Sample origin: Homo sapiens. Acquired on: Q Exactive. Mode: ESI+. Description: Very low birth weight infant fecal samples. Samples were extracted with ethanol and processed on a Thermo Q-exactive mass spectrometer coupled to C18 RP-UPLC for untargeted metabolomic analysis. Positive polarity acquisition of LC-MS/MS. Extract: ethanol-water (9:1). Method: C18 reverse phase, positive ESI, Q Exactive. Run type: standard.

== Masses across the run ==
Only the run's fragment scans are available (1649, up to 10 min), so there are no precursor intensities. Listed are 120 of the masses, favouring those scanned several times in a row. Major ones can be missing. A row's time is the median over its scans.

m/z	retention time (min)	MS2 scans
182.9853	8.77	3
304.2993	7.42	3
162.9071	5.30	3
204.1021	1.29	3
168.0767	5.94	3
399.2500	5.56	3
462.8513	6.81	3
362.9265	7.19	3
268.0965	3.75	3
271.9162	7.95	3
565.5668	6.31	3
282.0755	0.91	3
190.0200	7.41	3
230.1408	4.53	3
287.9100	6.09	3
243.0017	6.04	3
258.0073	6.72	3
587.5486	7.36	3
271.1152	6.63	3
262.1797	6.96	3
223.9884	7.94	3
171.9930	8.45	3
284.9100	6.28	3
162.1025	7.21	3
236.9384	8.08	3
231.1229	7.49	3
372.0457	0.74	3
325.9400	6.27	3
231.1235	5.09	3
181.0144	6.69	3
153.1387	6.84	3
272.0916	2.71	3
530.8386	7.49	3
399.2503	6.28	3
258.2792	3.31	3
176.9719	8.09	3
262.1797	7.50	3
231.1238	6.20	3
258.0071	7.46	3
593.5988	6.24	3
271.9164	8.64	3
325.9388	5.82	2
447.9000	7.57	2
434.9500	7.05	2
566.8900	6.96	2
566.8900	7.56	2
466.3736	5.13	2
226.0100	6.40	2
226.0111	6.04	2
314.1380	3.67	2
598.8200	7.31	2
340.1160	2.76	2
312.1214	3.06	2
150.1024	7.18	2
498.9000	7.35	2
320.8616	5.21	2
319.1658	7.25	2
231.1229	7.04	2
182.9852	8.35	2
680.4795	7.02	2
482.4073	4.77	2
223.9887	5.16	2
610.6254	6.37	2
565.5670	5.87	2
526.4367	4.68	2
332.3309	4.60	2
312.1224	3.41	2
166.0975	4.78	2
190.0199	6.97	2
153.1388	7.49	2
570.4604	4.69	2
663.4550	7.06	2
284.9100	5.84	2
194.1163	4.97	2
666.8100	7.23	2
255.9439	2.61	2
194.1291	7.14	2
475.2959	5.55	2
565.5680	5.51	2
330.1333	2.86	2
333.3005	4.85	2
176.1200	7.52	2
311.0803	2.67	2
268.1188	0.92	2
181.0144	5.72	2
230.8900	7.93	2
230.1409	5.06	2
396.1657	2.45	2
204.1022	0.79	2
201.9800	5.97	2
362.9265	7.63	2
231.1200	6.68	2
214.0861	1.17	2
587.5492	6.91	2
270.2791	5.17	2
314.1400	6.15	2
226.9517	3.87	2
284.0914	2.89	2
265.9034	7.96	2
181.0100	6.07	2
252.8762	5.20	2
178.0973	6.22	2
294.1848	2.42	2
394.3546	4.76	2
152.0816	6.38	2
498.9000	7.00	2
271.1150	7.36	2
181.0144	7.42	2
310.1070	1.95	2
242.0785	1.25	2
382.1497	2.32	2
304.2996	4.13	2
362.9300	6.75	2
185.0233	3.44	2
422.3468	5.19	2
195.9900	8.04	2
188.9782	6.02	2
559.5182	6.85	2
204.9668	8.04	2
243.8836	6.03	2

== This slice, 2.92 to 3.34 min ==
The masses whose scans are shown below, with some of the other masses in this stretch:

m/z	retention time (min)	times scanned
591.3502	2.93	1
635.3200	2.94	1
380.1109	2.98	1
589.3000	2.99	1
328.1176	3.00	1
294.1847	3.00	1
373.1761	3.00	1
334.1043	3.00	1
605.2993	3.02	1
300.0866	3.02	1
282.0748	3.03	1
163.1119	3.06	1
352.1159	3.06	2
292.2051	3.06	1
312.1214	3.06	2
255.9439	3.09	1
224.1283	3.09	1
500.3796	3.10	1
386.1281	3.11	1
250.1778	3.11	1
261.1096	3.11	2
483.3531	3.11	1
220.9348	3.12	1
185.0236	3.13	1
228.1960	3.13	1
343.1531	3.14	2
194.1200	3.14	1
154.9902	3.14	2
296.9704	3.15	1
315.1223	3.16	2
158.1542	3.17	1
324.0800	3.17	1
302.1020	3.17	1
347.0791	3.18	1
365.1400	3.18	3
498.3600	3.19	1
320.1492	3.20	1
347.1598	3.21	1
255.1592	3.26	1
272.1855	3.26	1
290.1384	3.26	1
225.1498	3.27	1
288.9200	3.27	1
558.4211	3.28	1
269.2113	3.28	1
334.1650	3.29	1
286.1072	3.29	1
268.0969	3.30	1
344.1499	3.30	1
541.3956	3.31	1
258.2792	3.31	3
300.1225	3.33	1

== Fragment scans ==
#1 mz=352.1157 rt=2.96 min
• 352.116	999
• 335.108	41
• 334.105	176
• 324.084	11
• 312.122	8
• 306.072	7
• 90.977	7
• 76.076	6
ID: Ion C18H19NNaO5+, likely [M+Na]+ of C18H19NO5; structure open.
Fragment ions:
- 352.116 C18H19NNaO5+ (precursor)
- 334.105 C18H17NNaO4+
- 324.084 C16H15NNaO5+

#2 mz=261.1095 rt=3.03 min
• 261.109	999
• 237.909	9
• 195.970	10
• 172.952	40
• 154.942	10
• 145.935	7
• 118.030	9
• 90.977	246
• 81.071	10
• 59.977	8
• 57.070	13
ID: Composition C13H18NaO4+; not identified further. Another ion of the same compound would help confirm this.

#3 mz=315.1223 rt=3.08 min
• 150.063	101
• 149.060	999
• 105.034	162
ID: [M+H]+ of C18H18O5, probably Diethylene glycol dibenzoate, O=C(OCCOCCOC(=O)c1ccccc1)c1ccccc1.
Chance of each structure for C18H18O5 [M+H]+:
- 0.84 Diethylene glycol dibenzoate, O=C(OCCOCCOC(=O)c1ccccc1)c1ccccc1
- 0.16 none of these
Fragment ions:
- 149.060 C9H9O2+
- 105.034 C7H5O+ benzoyl

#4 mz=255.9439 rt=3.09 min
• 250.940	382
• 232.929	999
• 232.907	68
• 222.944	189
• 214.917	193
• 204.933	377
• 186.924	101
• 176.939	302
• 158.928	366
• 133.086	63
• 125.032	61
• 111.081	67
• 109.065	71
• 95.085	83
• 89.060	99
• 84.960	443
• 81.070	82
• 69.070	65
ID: Reads as inorganic or metal-containing ion.

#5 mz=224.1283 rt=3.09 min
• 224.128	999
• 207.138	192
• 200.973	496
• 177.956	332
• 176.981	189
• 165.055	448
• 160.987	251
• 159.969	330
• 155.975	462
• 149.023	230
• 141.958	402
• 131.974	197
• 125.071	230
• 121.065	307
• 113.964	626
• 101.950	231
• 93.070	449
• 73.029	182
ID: Tentative composition C12H18NO3+. A better scan would help confirm this. Some main peaks are unassigned, so the spectrum may be mixed.

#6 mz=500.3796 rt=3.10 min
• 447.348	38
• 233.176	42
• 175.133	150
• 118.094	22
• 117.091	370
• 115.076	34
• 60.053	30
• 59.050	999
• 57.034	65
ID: [M+NH4]+ of C24H50O9, probably PPG (8), CC(O)COC(C)COC(C)COC(C)COC(C)COC(C)COC(C)COC(C)CO.
Chance of each structure for C24H50O9 [M+NH4]+:
- 0.72 PPG (8), CC(O)COC(C)COC(C)COC(C)COC(C)COC(C)COC(C)COC(C)CO
- 0.06 CC(O)COC(C)COC(C)COC(C)COCC(C)OCC(C)OCC(C)OCC(C)O
- 0.22 none of these
Fragment ions:
- 233.176 C12H25O4+
- 175.133 C9H19O3+
- 117.091 C6H13O2+
- 59.050 C3H7O+
- 57.034 C3H5O+

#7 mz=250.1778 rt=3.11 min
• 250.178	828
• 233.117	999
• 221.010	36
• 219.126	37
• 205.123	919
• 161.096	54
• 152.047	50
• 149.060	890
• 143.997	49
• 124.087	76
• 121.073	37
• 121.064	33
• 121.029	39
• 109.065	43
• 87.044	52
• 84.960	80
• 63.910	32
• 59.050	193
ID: Composition C13H25NNaO2+; not identified further. Another ion of the same compound would help confirm this. Some main peaks are unassigned, so the spectrum may be mixed.

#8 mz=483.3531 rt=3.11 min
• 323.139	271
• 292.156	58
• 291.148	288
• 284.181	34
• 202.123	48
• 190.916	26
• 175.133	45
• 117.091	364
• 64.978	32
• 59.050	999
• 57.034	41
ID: Elutes with scan 6, and together they fit one molecule, C24H50O9, as [M+NH4]+ there and [M+H]+ here. [M+H]+ of C24H50O9, probably PPG (8), CC(O)COC(C)COC(C)COC(C)COC(C)COC(C)COC(C)COC(C)CO. Likely class: Organooxygen compounds.
Chance of each structure for C24H50O9 [M+H]+:
- 0.71 PPG (8), CC(O)COC(C)COC(C)COC(C)COC(C)COC(C)COC(C)COC(C)CO
- 0.05 CC(O)COCC(C)OC(C)(C)OC(C)COCC(C)OC(C)(C)OC(C)COCC(C)O
- 0.03 CC(O)COC(C)COC(C)COC(C)COCC(C)OCC(C)OCC(C)OCC(C)O
- 0.21 none of these
Fragment ions:
- 175.133 C9H19O3+
- 117.091 C6H13O2+
- 59.050 C3H7O+
- 57.034 C3H5O+

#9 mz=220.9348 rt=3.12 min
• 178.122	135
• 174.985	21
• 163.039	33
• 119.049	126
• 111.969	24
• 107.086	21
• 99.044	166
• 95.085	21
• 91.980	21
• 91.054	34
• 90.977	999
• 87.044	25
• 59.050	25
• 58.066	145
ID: Reads as inorganic or metal-containing ion.

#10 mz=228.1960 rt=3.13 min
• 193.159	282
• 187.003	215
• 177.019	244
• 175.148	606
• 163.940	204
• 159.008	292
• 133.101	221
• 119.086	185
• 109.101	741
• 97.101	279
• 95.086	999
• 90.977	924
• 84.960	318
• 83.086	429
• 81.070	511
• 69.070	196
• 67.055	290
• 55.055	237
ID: Tentative composition C13H26NO2+.
Fragment ions:
- 193.159 C13H21O+
- 175.148 C13H19+
- 133.101 C10H13+
- 119.086 C9H11+
- 109.101 C8H13+
- 97.101 C7H13+
- 95.086 C7H11+
- 83.086 C6H11+
- 81.070 C6H9+
- 69.070 C5H9+
- 67.055 C5H7+
- 55.055 C4H7+

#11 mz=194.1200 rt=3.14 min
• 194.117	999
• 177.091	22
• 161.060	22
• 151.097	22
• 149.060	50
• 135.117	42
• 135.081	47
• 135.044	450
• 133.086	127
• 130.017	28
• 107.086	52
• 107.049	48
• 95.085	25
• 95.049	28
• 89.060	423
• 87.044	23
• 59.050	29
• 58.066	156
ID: Ion C11H16NO2+, likely [M+H]+ of C11H15NO2; structure open.
Fragment ions:
- 194.117 C11H16NO2+ (precursor)
- 177.091 C11H13O2+
- 149.060 C9H9O2+
- 135.117 C10H15+
- 135.081 C9H11O+
- 135.044 C8H7O2+
- 107.086 C8H11+
- 107.049 C7H7O+
- 95.085 C7H11+
- 95.049 C6H7O+
- 87.044 C4H7O2+
- 59.050 C3H7O+
- 58.066 C3H8N+

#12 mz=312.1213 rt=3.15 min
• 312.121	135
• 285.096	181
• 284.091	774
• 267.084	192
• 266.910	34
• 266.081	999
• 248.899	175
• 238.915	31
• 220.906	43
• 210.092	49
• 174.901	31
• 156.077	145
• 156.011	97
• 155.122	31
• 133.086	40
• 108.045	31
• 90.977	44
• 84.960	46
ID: Ion C18H18NO4+, likely [M+H]+ of C18H17NO4; structure open. A better scan would help confirm this.
Fragment ions:
- 312.121 C18H18NO4+ (precursor)
- 284.091 C16H14NO4+
- 266.081 C16H12NO3+
- 210.092 C14H12NO+

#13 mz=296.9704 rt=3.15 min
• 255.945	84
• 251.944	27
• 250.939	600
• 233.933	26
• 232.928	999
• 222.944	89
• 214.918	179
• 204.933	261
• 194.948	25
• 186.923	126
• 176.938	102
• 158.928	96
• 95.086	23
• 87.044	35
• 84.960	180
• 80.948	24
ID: Reads as inorganic or metal-containing ion.

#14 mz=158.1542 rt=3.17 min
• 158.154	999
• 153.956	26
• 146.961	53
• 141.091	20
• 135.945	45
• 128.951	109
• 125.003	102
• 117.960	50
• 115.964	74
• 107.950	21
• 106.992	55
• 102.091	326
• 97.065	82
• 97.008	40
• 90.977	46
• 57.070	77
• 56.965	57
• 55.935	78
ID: Ion C9H20NO+, likely [M+H]+ of C9H19NO; structure open.

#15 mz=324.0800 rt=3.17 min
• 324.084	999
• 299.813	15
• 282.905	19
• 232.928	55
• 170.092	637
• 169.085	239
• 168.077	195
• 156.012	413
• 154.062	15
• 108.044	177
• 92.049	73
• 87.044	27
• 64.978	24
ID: Candidate ion formulas, none certain: C17H14N3O2S+, score 0.81. If right, neutral C17H13N3O2S, [M+H]+. If C17H14N3O2S+: assigned product ions: 156.012 C6H6NO2S+, 108.044 C6H6NO+, 92.049 C6H6N+, 87.044 C4H7O2+. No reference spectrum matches.

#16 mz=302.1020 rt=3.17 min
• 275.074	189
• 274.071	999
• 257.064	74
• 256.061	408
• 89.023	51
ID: Tentative composition C16H16NO5+.
Chance of each structure for C16H15NO5 [M+H]+:
- 0.07 CCOC(=O)c1cn2c(cc1=O)-c1cc(O)c(O)cc1CC2
- 0.07 CCOC(=O)c1cn2c3c(cc(OC)cc3c1=O)C(=O)CC2
- 0.86 none of these
Fragment ions:
- 274.071 C14H12NO5+
- 256.061 C14H10NO4+
- 89.023 C3H5O3+

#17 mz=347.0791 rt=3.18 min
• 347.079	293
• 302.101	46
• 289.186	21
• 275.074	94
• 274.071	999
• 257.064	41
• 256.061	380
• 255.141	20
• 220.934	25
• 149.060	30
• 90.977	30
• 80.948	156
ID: Candidate ion formulas, none certain: C14H19O8S+, score 0.08. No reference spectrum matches.

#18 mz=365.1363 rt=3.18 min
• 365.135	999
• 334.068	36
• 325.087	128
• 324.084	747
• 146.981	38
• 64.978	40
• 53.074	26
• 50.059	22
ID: Tentative composition C20H22NaO5+. A better scan would help confirm this.

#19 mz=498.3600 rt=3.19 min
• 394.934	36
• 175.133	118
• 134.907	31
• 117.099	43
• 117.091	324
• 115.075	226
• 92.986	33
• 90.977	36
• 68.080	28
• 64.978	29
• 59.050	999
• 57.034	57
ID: Ion C24H52NO9+, likely [M+NH4]+ of C24H48O9; structure open.
Fragment ions:
- 175.133 C9H19O3+
- 117.091 C6H13O2+
- 115.075 C6H11O2+
- 59.050 C3H7O+
- 57.034 C3H5O+

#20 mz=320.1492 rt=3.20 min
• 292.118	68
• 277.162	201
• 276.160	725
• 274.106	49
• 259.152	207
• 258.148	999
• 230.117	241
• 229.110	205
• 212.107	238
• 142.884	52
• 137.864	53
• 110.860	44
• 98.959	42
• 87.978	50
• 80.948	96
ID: Tentative composition C17H22NO5+.
Fragment ions:
- 292.118 C15H18NO5+
- 276.160 C16H22NO3+
- 274.106 C15H16NO4+
- 258.148 C16H20NO2+
- 230.117 C14H16NO2+
- 229.110 C14H15NO2+•
- 212.107 C14H14NO+

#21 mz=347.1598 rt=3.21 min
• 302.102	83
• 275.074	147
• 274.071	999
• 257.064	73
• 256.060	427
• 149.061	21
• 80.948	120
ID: Candidate ion formulas, none certain: C18H23N2O5+, score 0.16. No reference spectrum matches.

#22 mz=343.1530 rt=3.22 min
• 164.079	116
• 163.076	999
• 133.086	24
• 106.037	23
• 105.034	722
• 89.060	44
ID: Tentatively Di(propylene glycol) dibenzoate, CC(COCC(C)OC(=O)c1ccccc1)OC(=O)c1ccccc1 (C20H22O5, [M+H]+). Likely class: Benzene and substituted derivatives.
Chance of each structure for C20H22O5 [M+H]+:
- 0.61 Di(propylene glycol) dibenzoate, CC(COCC(C)OC(=O)c1ccccc1)OC(=O)c1ccccc1
- 0.11 2-(2-benzoyloxypropoxy)propyl benzoate, CC(COC(=O)c1ccccc1)OCC(C)OC(=O)c1ccccc1
- 0.10 3-(3-benzoyloxypropoxy)propyl benzoate, O=C(OCCCOCCCOC(=O)c1ccccc1)c1ccccc1
- 0.09 2-(1-benzoyloxypropan-2-yloxy)propyl benzoate, CC(COC(=O)c1ccccc1)OC(C)COC(=O)c1ccccc1
- 0.09 none of these
Fragment ions:
- 163.076 C10H11O2+
- 105.034 C7H5O+

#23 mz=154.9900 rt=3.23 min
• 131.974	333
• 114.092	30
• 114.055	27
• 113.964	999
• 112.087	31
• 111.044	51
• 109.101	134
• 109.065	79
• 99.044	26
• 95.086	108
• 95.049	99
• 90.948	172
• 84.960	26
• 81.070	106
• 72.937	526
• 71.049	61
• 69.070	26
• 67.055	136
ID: Likely iron adduct ion: FeC4H7N2O+.

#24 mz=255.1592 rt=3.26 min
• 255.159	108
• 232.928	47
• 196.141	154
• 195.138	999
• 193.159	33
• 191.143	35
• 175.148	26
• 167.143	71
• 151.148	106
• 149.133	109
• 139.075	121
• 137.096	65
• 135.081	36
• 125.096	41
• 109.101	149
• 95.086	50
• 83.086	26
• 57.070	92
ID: Ion C14H23O4+, likely [M+H]+ of C14H22O4; structure open.
Fragment ions:
- 255.159 C14H23O4+ (precursor)
- 195.138 C12H19O2+
- 167.143 C11H19O+
- 151.148 C11H19+
- 149.133 C11H17+
- 139.075 C8H11O2+
- 137.096 C9H13O+
- 125.096 C8H13O+
- 109.101 C8H13+
- 95.086 C7H11+
- 57.070 C4H9+

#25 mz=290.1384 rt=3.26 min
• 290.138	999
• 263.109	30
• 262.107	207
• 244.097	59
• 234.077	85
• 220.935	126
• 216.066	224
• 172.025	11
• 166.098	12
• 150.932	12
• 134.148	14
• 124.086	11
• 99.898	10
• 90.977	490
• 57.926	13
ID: Ion C16H20NO4+, likely [M+H]+ of C16H19NO4; structure open.

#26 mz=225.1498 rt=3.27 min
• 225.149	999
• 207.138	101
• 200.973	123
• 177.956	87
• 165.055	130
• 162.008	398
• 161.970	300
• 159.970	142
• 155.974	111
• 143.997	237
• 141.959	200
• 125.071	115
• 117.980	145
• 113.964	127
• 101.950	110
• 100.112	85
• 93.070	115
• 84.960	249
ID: Composition C13H21O3+; not identified further. A better scan would help confirm this. Some main peaks are unassigned, so the spectrum may be mixed.

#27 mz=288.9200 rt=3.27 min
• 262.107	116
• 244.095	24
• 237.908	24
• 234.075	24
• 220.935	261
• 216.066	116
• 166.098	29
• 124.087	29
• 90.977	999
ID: Reads as inorganic or metal-containing ion.

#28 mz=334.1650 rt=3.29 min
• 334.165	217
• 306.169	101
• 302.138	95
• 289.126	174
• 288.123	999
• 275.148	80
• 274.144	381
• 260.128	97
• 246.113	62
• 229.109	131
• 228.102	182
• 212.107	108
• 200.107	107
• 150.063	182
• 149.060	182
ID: Ion C18H24NO5+, likely [M+H]+ of C18H23NO5; structure open.
Fragment ions:
- 334.165 C18H24NO5+ (precursor)
- 306.169 C17H24NO4+
- 302.138 C17H20NO4+
- 288.123 C16H18NO4+
- 274.144 C16H20NO3+
- 260.128 C15H18NO3+
- 246.113 C14H16NO3+
- 229.109 C14H15NO2+•
- 228.102 C14H14NO2+
- 212.107 C14H14NO+
- 200.107 C13H14NO+
- 149.060 C9H9O2+

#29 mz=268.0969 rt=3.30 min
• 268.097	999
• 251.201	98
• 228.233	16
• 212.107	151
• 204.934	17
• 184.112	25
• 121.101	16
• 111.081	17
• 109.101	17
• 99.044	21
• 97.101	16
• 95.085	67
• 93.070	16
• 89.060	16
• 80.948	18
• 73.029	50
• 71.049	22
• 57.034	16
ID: Tentative composition C16H14NO3+.

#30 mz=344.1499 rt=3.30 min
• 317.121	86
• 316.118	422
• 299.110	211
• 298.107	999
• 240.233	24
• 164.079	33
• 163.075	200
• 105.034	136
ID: Ion C19H22NO5+, likely [M+H]+ of C19H21NO5; structure open.
Fragment ions:
- 316.118 C17H18NO5+
- 298.107 C17H16NO4+
- 163.075 C10H11O2+
- 105.034 C7H5O+

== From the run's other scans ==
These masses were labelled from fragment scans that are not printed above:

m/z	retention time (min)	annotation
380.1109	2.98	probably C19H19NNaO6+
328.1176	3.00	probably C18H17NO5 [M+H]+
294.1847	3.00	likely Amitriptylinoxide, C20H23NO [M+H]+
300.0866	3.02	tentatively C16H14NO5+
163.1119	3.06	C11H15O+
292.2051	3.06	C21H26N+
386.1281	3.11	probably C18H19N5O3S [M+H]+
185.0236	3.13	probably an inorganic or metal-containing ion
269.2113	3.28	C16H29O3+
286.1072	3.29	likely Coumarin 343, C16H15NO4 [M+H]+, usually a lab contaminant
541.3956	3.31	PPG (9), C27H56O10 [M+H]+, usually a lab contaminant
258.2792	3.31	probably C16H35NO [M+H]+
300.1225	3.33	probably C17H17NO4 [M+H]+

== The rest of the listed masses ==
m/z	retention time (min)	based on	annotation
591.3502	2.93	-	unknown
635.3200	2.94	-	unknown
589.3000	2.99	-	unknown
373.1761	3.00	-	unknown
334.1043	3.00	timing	probably [M+Na]+ of the molecule that gives 312.1214 (C18H17NO4)
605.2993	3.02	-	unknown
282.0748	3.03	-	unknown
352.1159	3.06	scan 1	probably C18H19NO5 [M+Na]+
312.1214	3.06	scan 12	probably C18H17NO4 [M+H]+
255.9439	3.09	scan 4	probably an inorganic or metal-containing ion
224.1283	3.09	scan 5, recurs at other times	tentatively C12H18NO3+ (the spectrum may be mixed) (perhaps background, or a peak's tail)
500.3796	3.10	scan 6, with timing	probably [M+NH4]+ of the molecule that gives 483.3531 (likely PPG (8)), usually a lab contaminant
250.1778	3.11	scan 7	probably C13H25NNaO2+ (the spectrum may be mixed)
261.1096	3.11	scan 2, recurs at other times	probably C13H18NaO4+ (perhaps background, or a peak's tail)
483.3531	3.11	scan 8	likely PPG (8), C24H50O9 [M+H]+, usually a lab contaminant
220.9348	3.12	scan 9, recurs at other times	probably an inorganic or metal-containing ion (perhaps background, or a peak's tail)
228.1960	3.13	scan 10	tentatively C13H26NO2+
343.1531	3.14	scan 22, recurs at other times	tentatively Di(propylene glycol) dibenzoate, C20H22O5 [M+H]+, usually a lab contaminant (perhaps background, or a peak's tail)
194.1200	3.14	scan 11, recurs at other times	probably C11H15NO2 [M+H]+ (perhaps background, or a peak's tail)
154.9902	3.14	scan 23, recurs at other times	probably an iron adduct ion (perhaps background, or a peak's tail)
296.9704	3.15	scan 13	probably an inorganic or metal-containing ion
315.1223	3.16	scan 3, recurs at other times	likely Diethylene glycol dibenzoate, C18H18O5 [M+H]+, usually a lab contaminant (perhaps background, or a peak's tail)
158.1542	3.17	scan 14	probably C9H19NO [M+H]+
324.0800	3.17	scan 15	unknown
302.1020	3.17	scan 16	tentatively C16H16NO5+
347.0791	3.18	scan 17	unknown
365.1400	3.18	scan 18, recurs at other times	tentatively C20H22NaO5+ (perhaps background, or a peak's tail)
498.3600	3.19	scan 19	probably C24H48O9 [M+NH4]+
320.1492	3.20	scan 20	tentatively C17H22NO5+
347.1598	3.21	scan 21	unknown
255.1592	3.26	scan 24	probably C14H22O4 [M+H]+
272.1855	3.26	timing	probably [M+NH4]+ of the molecule that gives 255.1592 (C14H22O4)
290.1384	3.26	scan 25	probably C16H19NO4 [M+H]+
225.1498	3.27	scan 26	probably C13H21O3+ (the spectrum may be mixed)
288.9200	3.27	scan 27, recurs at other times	probably an inorganic or metal-containing ion (perhaps background, or a peak's tail)
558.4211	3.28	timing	probably [M+NH4]+ of the molecule that gives 541.3956 (PPG (9)), usually a lab contaminant
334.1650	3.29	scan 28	probably C18H23NO5 [M+H]+
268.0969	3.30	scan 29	tentatively C16H14NO3+
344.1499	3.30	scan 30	probably C19H21NO5 [M+H]+

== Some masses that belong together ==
- At 3.06 min, 2 masses probably come from one molecule, C18H17NO4: 312.1214 [M+H]+ and 334.1043 [M+Na]+.
- At 3.11 min, 2 masses probably come from one molecule, likely PPG (8) (C24H50O9), usually a lab contaminant: 483.3531 [M+H]+ and 500.3796 [M+NH4]+.
- At 3.26 min, 2 masses probably come from one molecule, C14H22O4: 255.1592 [M+H]+ and 272.1855 [M+NH4]+.
- At 3.31 min, 2 masses probably come from one molecule, PPG (9) (C27H56O10), usually a lab contaminant: 541.3956 [M+H]+ and 558.4211 [M+NH4]+.